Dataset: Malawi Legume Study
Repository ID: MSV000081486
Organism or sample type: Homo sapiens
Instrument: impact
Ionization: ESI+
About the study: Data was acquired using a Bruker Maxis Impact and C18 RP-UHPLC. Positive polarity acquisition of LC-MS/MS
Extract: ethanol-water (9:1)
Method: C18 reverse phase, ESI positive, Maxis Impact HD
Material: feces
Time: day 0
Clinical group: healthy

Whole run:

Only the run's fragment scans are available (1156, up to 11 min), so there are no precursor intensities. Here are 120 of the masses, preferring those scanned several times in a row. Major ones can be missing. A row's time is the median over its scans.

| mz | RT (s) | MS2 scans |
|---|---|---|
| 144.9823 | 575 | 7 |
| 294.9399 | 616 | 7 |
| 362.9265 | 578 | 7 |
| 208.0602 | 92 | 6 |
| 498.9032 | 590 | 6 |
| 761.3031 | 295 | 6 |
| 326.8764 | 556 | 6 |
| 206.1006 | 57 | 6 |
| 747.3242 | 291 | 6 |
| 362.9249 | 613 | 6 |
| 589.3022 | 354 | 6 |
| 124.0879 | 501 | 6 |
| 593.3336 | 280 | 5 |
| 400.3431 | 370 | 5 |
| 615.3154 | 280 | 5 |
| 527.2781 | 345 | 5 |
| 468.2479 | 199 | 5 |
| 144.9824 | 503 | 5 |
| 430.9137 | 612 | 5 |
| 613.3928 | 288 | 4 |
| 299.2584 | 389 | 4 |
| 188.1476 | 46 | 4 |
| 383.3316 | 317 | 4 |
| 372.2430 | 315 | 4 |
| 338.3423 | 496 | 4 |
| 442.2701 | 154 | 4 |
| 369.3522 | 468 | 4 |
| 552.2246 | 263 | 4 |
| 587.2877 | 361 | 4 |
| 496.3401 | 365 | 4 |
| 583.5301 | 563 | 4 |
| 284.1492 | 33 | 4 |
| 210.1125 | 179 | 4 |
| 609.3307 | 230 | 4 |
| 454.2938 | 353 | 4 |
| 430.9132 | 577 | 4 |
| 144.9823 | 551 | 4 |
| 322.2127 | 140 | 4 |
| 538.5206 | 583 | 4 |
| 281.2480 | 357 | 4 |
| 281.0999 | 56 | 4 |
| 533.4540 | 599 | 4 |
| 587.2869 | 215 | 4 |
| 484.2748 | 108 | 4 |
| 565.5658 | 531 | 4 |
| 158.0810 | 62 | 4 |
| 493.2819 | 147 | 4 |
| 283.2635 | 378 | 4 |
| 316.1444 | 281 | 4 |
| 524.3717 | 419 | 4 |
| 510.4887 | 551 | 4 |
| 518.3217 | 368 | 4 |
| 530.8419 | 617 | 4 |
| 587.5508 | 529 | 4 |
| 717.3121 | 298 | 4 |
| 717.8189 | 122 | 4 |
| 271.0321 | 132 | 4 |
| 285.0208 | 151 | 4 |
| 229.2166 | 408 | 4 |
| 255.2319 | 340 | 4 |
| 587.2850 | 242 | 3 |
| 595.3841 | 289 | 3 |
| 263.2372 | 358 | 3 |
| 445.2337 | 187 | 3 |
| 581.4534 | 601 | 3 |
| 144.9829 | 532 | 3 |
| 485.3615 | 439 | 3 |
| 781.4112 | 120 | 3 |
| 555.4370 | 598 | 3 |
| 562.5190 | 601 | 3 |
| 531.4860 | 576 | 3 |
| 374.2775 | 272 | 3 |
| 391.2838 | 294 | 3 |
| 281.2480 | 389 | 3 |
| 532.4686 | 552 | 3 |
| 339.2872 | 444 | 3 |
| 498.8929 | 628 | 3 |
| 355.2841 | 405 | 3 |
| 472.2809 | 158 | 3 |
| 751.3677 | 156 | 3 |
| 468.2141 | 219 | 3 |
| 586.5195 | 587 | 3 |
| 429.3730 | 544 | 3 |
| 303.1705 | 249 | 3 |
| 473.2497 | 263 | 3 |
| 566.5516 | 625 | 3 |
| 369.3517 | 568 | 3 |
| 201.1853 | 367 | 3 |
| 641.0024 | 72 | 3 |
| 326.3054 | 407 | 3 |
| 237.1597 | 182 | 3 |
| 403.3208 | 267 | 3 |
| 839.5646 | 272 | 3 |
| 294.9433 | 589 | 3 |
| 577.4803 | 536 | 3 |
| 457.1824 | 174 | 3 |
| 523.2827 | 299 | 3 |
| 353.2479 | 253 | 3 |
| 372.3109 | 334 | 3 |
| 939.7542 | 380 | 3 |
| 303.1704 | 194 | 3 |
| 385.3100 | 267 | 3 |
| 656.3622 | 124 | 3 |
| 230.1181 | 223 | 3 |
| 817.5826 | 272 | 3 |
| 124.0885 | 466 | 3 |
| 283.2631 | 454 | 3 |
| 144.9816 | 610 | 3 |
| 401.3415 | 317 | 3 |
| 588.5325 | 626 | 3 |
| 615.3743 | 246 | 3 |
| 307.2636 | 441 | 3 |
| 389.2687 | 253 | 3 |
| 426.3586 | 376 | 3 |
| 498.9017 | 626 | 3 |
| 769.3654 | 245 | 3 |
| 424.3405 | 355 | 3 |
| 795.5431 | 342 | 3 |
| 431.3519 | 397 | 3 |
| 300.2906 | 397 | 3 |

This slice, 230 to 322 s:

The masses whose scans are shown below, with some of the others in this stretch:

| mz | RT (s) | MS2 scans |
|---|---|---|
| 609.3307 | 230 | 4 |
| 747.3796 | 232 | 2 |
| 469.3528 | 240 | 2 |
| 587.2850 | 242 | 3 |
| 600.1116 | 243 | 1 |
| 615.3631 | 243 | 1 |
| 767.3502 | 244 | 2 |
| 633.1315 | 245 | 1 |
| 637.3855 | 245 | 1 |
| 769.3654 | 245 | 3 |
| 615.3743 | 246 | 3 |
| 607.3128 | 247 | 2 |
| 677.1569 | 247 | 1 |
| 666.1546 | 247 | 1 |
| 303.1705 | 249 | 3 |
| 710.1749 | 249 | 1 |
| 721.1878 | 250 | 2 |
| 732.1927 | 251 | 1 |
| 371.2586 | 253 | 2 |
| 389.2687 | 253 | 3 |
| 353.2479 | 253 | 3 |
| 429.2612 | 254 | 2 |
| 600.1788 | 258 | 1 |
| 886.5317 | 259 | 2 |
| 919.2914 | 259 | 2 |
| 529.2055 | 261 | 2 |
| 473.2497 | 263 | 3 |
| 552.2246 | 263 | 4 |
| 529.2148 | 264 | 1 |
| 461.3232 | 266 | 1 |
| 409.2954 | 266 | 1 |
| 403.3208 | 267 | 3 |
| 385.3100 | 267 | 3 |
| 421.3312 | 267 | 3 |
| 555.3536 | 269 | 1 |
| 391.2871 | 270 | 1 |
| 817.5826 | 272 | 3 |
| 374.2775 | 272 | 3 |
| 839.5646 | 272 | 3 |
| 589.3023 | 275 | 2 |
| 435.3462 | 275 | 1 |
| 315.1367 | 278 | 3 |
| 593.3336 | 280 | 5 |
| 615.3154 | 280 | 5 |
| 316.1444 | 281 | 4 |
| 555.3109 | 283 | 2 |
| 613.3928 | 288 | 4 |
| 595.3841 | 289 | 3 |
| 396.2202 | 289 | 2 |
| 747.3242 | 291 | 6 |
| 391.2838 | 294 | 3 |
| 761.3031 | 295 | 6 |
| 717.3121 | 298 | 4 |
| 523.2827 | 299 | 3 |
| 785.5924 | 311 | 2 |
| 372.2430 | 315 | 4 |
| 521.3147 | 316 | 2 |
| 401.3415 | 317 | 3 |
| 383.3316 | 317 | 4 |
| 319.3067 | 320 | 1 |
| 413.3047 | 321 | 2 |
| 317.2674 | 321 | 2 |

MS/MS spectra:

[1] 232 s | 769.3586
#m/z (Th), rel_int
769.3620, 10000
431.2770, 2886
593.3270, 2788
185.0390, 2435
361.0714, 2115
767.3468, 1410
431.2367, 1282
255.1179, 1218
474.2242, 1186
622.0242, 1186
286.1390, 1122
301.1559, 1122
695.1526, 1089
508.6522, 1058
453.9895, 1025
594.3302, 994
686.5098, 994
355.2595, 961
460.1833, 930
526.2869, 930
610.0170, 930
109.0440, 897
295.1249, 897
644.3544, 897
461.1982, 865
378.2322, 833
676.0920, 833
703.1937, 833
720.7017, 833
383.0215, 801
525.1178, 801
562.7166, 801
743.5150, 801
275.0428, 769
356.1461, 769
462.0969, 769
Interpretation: Ion formula probably C36H58NaO16+. This scan alone may not settle the call.
Peak assignments:
- 769.3620 C36H58NaO16+ precursor
- 593.3270 C30H50NaO10+
- 525.1178 C21H26NaO14+
- 355.2595 C22H36NaO2+
- 255.1179 C20H15+

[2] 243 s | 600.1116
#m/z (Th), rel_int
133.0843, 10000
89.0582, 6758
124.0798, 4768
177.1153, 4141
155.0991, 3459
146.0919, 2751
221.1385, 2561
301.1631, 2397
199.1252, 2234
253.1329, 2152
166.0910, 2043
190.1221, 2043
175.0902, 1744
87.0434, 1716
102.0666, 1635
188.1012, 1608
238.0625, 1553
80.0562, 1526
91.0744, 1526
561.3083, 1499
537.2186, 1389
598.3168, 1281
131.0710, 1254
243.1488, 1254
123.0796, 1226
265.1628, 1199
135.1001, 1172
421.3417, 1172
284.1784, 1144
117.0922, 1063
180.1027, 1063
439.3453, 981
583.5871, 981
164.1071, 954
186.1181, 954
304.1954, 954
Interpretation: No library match. No formula scored well. Low-mass fragments fit 131.0710 C6H11O3+, 117.0922 C6H13O2+, 91.0744 C4H11O2+, 87.0434 C4H7O2+.

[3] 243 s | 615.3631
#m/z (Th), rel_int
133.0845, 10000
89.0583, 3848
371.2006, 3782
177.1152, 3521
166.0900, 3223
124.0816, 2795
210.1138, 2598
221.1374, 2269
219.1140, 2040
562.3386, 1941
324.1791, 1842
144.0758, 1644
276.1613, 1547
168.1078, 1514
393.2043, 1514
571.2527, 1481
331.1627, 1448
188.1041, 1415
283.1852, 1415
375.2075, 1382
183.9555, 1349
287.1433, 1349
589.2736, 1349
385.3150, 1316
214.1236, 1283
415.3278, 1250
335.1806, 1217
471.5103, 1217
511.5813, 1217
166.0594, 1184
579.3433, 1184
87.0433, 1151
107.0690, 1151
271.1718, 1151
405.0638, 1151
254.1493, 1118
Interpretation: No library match. No formula scored well. Losses from the precursor: 2 H2O to 579.3433. Low-mass fragments fit 144.0758 C5H10N3O2+, 107.0690 C4H11O3+, 87.0433 C4H7O2+.

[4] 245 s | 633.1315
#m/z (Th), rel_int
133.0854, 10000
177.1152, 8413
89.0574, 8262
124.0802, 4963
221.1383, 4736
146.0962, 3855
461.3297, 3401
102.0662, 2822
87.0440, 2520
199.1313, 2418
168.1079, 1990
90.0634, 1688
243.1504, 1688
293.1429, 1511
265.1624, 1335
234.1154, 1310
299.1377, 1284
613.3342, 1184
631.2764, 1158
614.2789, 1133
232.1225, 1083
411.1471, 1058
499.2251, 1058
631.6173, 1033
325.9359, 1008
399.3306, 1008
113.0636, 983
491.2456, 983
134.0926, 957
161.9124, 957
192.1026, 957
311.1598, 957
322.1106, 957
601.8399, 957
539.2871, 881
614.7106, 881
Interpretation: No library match. No formula scored well. Low-mass fragments fit 146.0962 C10H12N+, 87.0440 C4H7O2+.

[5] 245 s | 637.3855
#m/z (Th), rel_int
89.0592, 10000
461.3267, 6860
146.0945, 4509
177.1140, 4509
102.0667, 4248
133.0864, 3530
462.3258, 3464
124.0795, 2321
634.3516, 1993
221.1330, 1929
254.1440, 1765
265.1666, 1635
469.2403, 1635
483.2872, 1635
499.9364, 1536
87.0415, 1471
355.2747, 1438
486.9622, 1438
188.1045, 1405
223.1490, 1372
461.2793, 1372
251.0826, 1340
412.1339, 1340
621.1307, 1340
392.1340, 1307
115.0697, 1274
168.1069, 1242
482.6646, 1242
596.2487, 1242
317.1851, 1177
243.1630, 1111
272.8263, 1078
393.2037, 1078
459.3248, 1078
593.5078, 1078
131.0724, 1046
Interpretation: Ion formula probably C31H57O13+. This scan alone may not settle the call.

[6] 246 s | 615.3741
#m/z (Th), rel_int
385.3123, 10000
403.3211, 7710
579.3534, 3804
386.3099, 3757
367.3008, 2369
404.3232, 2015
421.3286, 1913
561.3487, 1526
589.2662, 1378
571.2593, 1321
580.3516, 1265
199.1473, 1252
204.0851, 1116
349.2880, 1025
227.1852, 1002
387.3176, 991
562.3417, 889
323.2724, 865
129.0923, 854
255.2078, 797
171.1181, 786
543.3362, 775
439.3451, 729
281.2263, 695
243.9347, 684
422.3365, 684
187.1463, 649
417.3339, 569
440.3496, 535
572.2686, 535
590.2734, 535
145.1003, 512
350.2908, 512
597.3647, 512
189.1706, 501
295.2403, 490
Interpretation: Ion formula C32H55O11+; adduct and structure open. This scan alone may not settle the call.
Peak assignments:
- 597.3647 C32H53O10+
- 579.3534 C32H51O9+
- 543.3362 C32H47O7+
- 439.3451 C26H47O5+
- 421.3286 C26H45O4+
- 417.3339 C27H45O3+
- 403.3211 C26H43O3+
- 385.3123 C26H41O2+
- 323.2724 C24H35+
- 295.2403 C22H31+
- 281.2263 C21H29+
- 199.1473 C15H19+
- 171.1181 C13H15+
- 145.1003 C11H13+
- 129.0923 C7H13O2+

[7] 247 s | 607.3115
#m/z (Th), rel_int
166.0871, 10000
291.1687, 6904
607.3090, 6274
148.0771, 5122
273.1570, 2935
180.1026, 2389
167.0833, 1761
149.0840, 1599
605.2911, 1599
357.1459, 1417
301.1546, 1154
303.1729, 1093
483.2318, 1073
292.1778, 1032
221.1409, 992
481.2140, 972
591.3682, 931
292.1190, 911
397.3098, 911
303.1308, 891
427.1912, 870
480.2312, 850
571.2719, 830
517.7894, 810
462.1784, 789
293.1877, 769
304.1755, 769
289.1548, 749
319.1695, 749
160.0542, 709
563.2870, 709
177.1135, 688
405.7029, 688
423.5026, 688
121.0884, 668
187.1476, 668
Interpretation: Ion formula probably C33H43N4O7+. This scan alone may not settle the call.
Peak assignments:
- 607.3090 C33H43N4O7+ precursor
- 563.2870 C31H39N4O6+
- 483.2318 C30H31N2O4+
- 481.2140 C30H29N2O4+
- 480.2312 C30H30N3O3+
- 427.1912 C28H27O4+
- 319.1695 C22H23O2+
- 304.1755 C14H26NO6+
- 303.1308 C11H19N4O6+
- 301.1546 C17H21N2O3+
- 293.1877 C16H25N2O3+
- 292.1190 C15H18NO5+
- 289.1548 C16H21N2O3+
- 273.1570 C11H21N4O4+
- 187.1476 C14H19+
- 180.1026 C10H14NO2+
- 166.0871 C9H12NO2+

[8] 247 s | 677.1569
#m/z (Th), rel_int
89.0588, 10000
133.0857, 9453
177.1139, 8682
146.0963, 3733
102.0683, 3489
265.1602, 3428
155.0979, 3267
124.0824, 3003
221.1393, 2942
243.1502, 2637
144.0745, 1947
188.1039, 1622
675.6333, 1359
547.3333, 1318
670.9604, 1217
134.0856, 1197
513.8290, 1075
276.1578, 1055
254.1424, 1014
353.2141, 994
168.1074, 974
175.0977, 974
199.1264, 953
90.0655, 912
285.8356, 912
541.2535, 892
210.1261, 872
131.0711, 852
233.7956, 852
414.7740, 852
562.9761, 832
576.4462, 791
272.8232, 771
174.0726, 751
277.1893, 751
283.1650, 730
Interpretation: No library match. No formula scored well. Low-mass fragments fit 146.0963 C10H12N+, 89.0588 C4H9O2+.

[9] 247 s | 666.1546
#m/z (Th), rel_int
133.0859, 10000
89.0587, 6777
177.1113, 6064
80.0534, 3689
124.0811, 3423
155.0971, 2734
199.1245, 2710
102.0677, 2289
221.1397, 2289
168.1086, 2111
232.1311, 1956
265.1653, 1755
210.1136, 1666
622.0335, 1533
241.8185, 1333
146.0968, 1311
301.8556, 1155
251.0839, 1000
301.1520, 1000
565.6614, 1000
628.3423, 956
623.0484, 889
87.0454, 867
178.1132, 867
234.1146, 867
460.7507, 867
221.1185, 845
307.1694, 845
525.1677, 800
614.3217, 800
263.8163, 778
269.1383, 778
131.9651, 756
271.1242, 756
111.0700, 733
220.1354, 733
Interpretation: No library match. No formula scored well. Low-mass fragments fit 146.0968 C10H12N+, 89.0587 C4H9O2+.

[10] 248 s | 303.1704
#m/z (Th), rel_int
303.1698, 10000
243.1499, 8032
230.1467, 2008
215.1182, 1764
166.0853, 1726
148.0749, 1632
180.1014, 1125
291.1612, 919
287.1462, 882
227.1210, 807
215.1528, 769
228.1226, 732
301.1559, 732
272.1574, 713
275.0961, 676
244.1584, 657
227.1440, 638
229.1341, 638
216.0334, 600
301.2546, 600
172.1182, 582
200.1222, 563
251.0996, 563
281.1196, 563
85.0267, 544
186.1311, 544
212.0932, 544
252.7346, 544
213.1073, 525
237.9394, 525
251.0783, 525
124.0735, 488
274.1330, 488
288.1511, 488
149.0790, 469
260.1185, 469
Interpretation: C17H23N2O3+; most likely C17H22N2O3 as [M+H]+. No structure assigned.
Peak assignments:
- 303.1698 C17H23N2O3+ precursor
- 243.1499 C15H19N2O+
- 229.1341 C14H17N2O+
- 227.1440 C16H19O+
- 215.1528 C14H19N2+
- 215.1182 C13H15N2O+
- 180.1014 C10H14NO2+
- 166.0853 C9H12NO2+
- 148.0749 C9H10NO+

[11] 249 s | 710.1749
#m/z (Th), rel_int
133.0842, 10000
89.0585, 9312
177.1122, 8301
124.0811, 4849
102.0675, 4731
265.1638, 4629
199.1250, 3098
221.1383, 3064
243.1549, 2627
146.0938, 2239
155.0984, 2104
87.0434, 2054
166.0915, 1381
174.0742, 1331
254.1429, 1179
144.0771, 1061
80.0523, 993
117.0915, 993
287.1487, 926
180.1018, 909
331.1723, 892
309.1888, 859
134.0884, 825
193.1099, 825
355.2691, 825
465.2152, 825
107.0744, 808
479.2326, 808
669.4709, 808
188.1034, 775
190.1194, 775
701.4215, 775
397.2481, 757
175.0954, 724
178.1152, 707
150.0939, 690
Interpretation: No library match. No formula scored well. Low-mass fragments fit 89.0585 C4H9O2+, 87.0434 C4H7O2+.

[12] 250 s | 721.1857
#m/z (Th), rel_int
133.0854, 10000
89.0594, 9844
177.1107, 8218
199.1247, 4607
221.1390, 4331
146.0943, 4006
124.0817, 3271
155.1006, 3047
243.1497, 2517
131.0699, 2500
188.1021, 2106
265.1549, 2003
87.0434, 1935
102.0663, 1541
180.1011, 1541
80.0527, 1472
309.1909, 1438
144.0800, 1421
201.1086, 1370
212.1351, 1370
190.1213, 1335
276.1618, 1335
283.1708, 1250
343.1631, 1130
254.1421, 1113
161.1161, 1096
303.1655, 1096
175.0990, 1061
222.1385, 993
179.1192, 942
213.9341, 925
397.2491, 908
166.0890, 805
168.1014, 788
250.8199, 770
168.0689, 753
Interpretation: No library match. No formula scored well. Low-mass fragments fit 89.0594 C4H9O2+, 87.0434 C4H7O2+.

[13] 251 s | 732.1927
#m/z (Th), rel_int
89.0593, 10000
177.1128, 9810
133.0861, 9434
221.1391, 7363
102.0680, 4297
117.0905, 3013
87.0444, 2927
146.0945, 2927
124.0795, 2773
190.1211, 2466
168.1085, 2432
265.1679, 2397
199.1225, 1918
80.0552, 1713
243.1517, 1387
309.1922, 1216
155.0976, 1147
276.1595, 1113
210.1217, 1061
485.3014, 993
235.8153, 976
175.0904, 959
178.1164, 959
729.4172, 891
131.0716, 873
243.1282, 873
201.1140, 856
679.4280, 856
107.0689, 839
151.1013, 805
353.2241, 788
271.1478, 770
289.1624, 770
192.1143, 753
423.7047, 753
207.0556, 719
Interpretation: Ion formula probably C37H34NO15+. This scan alone may not settle the call.
Peak assignments:
- 353.2241 C27H29+
- 276.1595 C16H22NO3+
- 271.1478 C21H19+
- 177.1128 C8H17O4+
- 133.0861 C6H13O3+
- 131.0716 C6H11O3+
- 117.0905 C6H13O2+
- 89.0593 C4H9O2+
- 87.0444 C4H7O2+

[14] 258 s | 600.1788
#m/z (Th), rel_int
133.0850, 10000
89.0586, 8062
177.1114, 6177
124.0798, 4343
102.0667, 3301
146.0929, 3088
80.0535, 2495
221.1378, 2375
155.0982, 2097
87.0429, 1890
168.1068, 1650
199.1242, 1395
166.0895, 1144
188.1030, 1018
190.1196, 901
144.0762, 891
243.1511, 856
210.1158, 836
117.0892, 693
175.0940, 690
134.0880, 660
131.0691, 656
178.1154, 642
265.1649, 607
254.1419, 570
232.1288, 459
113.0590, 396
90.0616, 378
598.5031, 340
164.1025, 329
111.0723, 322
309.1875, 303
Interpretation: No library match. No formula scored well. Low-mass fragments fit 89.0586 C4H9O2+, 87.0429 C4H7O2+.

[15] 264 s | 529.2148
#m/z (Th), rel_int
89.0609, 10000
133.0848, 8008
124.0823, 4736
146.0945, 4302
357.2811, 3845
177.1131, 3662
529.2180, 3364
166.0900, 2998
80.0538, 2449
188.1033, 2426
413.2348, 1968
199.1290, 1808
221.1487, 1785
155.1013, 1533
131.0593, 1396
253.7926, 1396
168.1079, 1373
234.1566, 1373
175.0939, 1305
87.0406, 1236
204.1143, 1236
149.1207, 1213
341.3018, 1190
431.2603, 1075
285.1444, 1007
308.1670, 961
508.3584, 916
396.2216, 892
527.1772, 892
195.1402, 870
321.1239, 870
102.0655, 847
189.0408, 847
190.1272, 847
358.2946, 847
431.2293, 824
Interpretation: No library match. No formula scored well. Low-mass fragments fit 102.0655 C3H8N3O+, 89.0609 C4H9O2+.

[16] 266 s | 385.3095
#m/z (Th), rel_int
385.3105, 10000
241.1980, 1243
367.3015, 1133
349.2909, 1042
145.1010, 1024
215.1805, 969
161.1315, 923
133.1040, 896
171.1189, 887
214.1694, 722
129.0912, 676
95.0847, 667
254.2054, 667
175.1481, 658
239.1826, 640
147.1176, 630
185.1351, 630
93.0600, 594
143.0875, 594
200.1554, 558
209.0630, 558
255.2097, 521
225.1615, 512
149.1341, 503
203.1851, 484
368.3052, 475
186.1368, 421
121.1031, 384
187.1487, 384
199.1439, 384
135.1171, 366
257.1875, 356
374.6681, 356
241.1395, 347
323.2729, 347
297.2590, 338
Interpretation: Ion formula probably C26H41O2+.

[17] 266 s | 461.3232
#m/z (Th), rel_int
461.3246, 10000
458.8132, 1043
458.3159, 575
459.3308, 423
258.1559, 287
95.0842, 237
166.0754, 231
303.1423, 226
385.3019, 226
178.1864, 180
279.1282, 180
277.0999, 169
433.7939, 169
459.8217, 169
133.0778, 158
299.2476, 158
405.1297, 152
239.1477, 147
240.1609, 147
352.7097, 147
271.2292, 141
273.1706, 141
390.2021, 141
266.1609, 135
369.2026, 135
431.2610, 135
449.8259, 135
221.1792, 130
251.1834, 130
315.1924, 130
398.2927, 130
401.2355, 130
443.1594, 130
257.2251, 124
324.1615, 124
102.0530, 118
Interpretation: Ion formula probably C28H45O5+. This scan alone may not settle the call.

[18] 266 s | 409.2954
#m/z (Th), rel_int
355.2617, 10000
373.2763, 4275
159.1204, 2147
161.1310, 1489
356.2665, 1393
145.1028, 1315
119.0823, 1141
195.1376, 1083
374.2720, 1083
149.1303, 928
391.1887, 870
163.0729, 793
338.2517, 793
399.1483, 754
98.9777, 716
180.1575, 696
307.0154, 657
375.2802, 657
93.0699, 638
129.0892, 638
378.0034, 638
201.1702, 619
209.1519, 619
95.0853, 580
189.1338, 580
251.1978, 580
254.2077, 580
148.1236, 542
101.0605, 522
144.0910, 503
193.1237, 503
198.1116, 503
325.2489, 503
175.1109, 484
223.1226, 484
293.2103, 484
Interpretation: Tentatively Muricholic acid, CC(CCC(=O)O)C1CCC2C3C(O)C(O)C4CC(O)CCC4(C)C3CCC12C or a related isomer (C24H40O5, [M+H]+). Likely class: Steroids and steroid derivatives.
Peak assignments:
- 373.2763 C24H37O3+
- 355.2617 C24H35O2+
- 293.2103 C18H29O3+
- 195.1376 C12H19O2+
- 193.1237 C12H17O2+
- 175.1109 C12H15O+
- 101.0605 C5H9O2+
- 95.0853 C7H11+
- 93.0699 C7H9+
Structure candidates for C24H40O5 [M+H]+, most likely first:
- 36% Muricholic acid, CC(CCC(=O)O)C1CCC2C3C(O)C(O)C4CC(O)CCC4(C)C3CCC12C
- 3% CC(CCC(=O)O)C1CCC2C3CCC4CC(O)(O)C(O)CC4(C)C3CCC12C
- 61% something else

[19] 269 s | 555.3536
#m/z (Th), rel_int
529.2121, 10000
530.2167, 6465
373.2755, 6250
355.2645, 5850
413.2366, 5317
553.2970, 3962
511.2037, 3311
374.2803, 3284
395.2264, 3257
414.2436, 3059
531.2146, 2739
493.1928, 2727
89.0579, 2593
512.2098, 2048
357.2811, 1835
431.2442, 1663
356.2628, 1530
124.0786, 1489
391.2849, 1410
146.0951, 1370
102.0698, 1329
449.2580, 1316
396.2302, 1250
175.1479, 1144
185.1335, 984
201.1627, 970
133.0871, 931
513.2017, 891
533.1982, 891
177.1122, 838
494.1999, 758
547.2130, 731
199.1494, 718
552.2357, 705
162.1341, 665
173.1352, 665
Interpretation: Ion formula probably C30H51O9+. This scan alone may not settle the call. Much of the strong signal is not assigned to this ion.

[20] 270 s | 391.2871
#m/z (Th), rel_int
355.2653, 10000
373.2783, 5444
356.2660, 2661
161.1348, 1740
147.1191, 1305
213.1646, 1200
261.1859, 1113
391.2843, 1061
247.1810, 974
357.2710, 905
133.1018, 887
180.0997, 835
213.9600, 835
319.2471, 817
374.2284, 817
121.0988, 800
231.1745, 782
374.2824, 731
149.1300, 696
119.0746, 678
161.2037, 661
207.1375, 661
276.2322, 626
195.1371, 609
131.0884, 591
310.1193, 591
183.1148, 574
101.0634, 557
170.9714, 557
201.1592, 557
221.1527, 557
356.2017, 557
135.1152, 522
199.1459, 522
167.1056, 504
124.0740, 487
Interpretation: Comes out with scan 18, and together they fit one molecule, C24H40O5, as [M+H]+ there and [M+H-H2O]+ here. The ion is then C24H39O4+.
Peak assignments:
- 391.2843 C24H39O4+ precursor
- 355.2653 C24H35O2+
- 261.1859 C17H25O2+
- 231.1745 C16H23O+
- 221.1527 C14H21O2+
- 213.1646 C16H21+
- 207.1375 C13H19O2+
- 195.1371 C12H19O2+
- 167.1056 C10H15O2+
- 133.1018 C10H13+

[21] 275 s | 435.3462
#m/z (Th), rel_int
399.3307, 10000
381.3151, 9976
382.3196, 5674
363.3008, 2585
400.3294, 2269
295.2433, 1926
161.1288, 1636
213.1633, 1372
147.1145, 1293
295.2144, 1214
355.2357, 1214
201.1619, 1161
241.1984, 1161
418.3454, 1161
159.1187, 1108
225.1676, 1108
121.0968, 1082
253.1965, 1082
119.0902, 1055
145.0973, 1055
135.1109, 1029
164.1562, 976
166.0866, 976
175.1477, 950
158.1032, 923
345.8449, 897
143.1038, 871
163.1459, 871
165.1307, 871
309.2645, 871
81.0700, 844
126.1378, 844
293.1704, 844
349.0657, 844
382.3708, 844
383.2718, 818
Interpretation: Ion formula C27H47O4+; adduct and structure open.

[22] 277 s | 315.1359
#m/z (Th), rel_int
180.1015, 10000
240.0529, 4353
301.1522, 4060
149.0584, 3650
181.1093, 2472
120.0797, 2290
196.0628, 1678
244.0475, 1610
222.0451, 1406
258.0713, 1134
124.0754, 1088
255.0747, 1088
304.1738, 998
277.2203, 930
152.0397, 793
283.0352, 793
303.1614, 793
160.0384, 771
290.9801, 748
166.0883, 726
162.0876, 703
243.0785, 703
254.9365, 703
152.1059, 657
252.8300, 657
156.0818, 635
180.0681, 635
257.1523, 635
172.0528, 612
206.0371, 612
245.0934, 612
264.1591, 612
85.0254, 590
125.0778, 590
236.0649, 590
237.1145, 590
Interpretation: Ion formula probably C17H19N2O4+. This scan alone may not settle the call.
Peak assignments:
- 255.0747 C14H11N2O3+
- 245.0934 C13H13N2O3+
- 243.0785 C13H11N2O3+
- 180.1015 C10H14NO2+
- 160.0384 C9H6NO2+
- 156.0818 C11H10N+
- 152.1059 C9H14NO+
- 124.0754 C7H10NO+
- 120.0797 C8H10N+

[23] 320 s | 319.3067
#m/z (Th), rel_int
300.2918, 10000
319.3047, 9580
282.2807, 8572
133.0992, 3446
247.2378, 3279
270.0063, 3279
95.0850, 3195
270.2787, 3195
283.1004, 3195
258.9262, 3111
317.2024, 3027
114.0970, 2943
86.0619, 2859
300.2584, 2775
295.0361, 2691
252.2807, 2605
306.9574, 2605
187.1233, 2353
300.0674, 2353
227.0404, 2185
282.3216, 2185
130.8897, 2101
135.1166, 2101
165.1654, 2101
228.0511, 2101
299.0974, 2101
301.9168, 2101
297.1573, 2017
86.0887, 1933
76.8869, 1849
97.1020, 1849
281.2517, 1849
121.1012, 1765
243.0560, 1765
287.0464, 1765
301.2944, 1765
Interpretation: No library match. No formula scored well. Low-mass fragments fit 97.1020 C7H13+.

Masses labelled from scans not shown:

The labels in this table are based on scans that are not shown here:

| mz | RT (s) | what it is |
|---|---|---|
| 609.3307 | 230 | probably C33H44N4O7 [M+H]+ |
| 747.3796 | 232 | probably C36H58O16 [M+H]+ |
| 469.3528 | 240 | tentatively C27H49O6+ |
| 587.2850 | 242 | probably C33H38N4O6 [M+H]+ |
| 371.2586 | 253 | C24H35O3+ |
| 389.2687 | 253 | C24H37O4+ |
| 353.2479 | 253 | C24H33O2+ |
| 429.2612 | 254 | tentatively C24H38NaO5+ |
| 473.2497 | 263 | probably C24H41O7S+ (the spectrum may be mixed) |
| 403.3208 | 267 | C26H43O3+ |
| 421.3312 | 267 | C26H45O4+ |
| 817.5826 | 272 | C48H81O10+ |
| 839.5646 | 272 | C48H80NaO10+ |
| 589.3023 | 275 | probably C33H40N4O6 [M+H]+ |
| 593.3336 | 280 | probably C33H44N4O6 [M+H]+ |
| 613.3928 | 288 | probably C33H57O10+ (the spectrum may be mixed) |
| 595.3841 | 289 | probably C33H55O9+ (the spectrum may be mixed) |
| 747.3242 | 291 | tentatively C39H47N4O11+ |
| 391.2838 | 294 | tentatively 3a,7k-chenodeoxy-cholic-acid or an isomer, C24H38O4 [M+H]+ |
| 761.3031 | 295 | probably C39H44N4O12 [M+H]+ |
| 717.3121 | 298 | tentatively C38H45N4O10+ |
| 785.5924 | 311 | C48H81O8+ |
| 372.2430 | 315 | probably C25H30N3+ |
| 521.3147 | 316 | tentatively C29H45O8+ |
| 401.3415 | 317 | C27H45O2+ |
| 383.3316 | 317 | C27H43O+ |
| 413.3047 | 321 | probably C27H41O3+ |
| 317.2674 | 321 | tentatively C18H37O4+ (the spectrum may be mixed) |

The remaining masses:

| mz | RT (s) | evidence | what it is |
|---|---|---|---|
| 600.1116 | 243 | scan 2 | unknown |
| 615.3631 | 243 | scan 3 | unknown |
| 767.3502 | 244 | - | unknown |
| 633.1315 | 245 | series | probably a PEG-type polymer or detergent, one of a series with steps of C2H4O |
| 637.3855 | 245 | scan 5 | tentatively C31H57O13+ |
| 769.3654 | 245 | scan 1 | tentatively C36H58NaO16+ |
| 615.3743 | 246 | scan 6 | probably C32H55O11+ |
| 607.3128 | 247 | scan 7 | tentatively C33H43N4O7+ |
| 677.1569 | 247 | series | probably a PEG-type polymer or detergent, one of a series with steps of C2H4O |
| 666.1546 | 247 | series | probably a PEG-type polymer or detergent, one of a series with steps of C2H4O |
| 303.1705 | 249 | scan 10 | probably C17H22N2O3 [M+H]+ |
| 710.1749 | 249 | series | probably a PEG-type polymer or detergent, one of a series with steps of C2H4O |
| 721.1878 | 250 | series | probably a PEG-type polymer or detergent, one of a series with steps of C2H4O |
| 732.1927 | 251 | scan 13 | tentatively C37H34NO15+, in a PEG-type series, so probably a contaminant |
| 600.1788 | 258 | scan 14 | unknown |
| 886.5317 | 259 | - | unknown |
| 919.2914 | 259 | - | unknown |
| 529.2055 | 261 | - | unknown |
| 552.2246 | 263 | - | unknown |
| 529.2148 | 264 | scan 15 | unknown |
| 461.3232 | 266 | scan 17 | tentatively C28H45O5+ |
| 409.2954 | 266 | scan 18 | tentatively Muricholic acid or an isomer, C24H40O5 [M+H]+ |
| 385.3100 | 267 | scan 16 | tentatively C26H41O2+ |
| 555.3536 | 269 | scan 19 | tentatively C30H51O9+ (the spectrum may be mixed) |
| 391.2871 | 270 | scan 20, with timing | probably [M+H-H2O]+ of the molecule that gives 409.2954 (tentatively Muricholic acid or an isomer) |
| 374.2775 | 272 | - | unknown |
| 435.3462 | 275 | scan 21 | probably C27H47O4+ |
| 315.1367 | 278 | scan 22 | tentatively C17H19N2O4+ |
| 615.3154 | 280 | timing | probably [M+Na]+ of the molecule that gives 593.3336 (C33H44N4O6) |
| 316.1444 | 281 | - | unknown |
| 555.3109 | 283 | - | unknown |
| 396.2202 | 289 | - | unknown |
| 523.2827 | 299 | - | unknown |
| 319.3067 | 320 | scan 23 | unknown |

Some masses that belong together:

- At 266 s, 2 masses probably come from one molecule, tentatively Muricholic acid or an isomer (C24H40O5): 409.2954 [M+H]+ and 391.2871 [M+H-H2O]+.
- At 280 s, 2 masses probably come from one molecule, C33H44N4O6: 593.3336 [M+H]+ and 615.3154 [M+Na]+.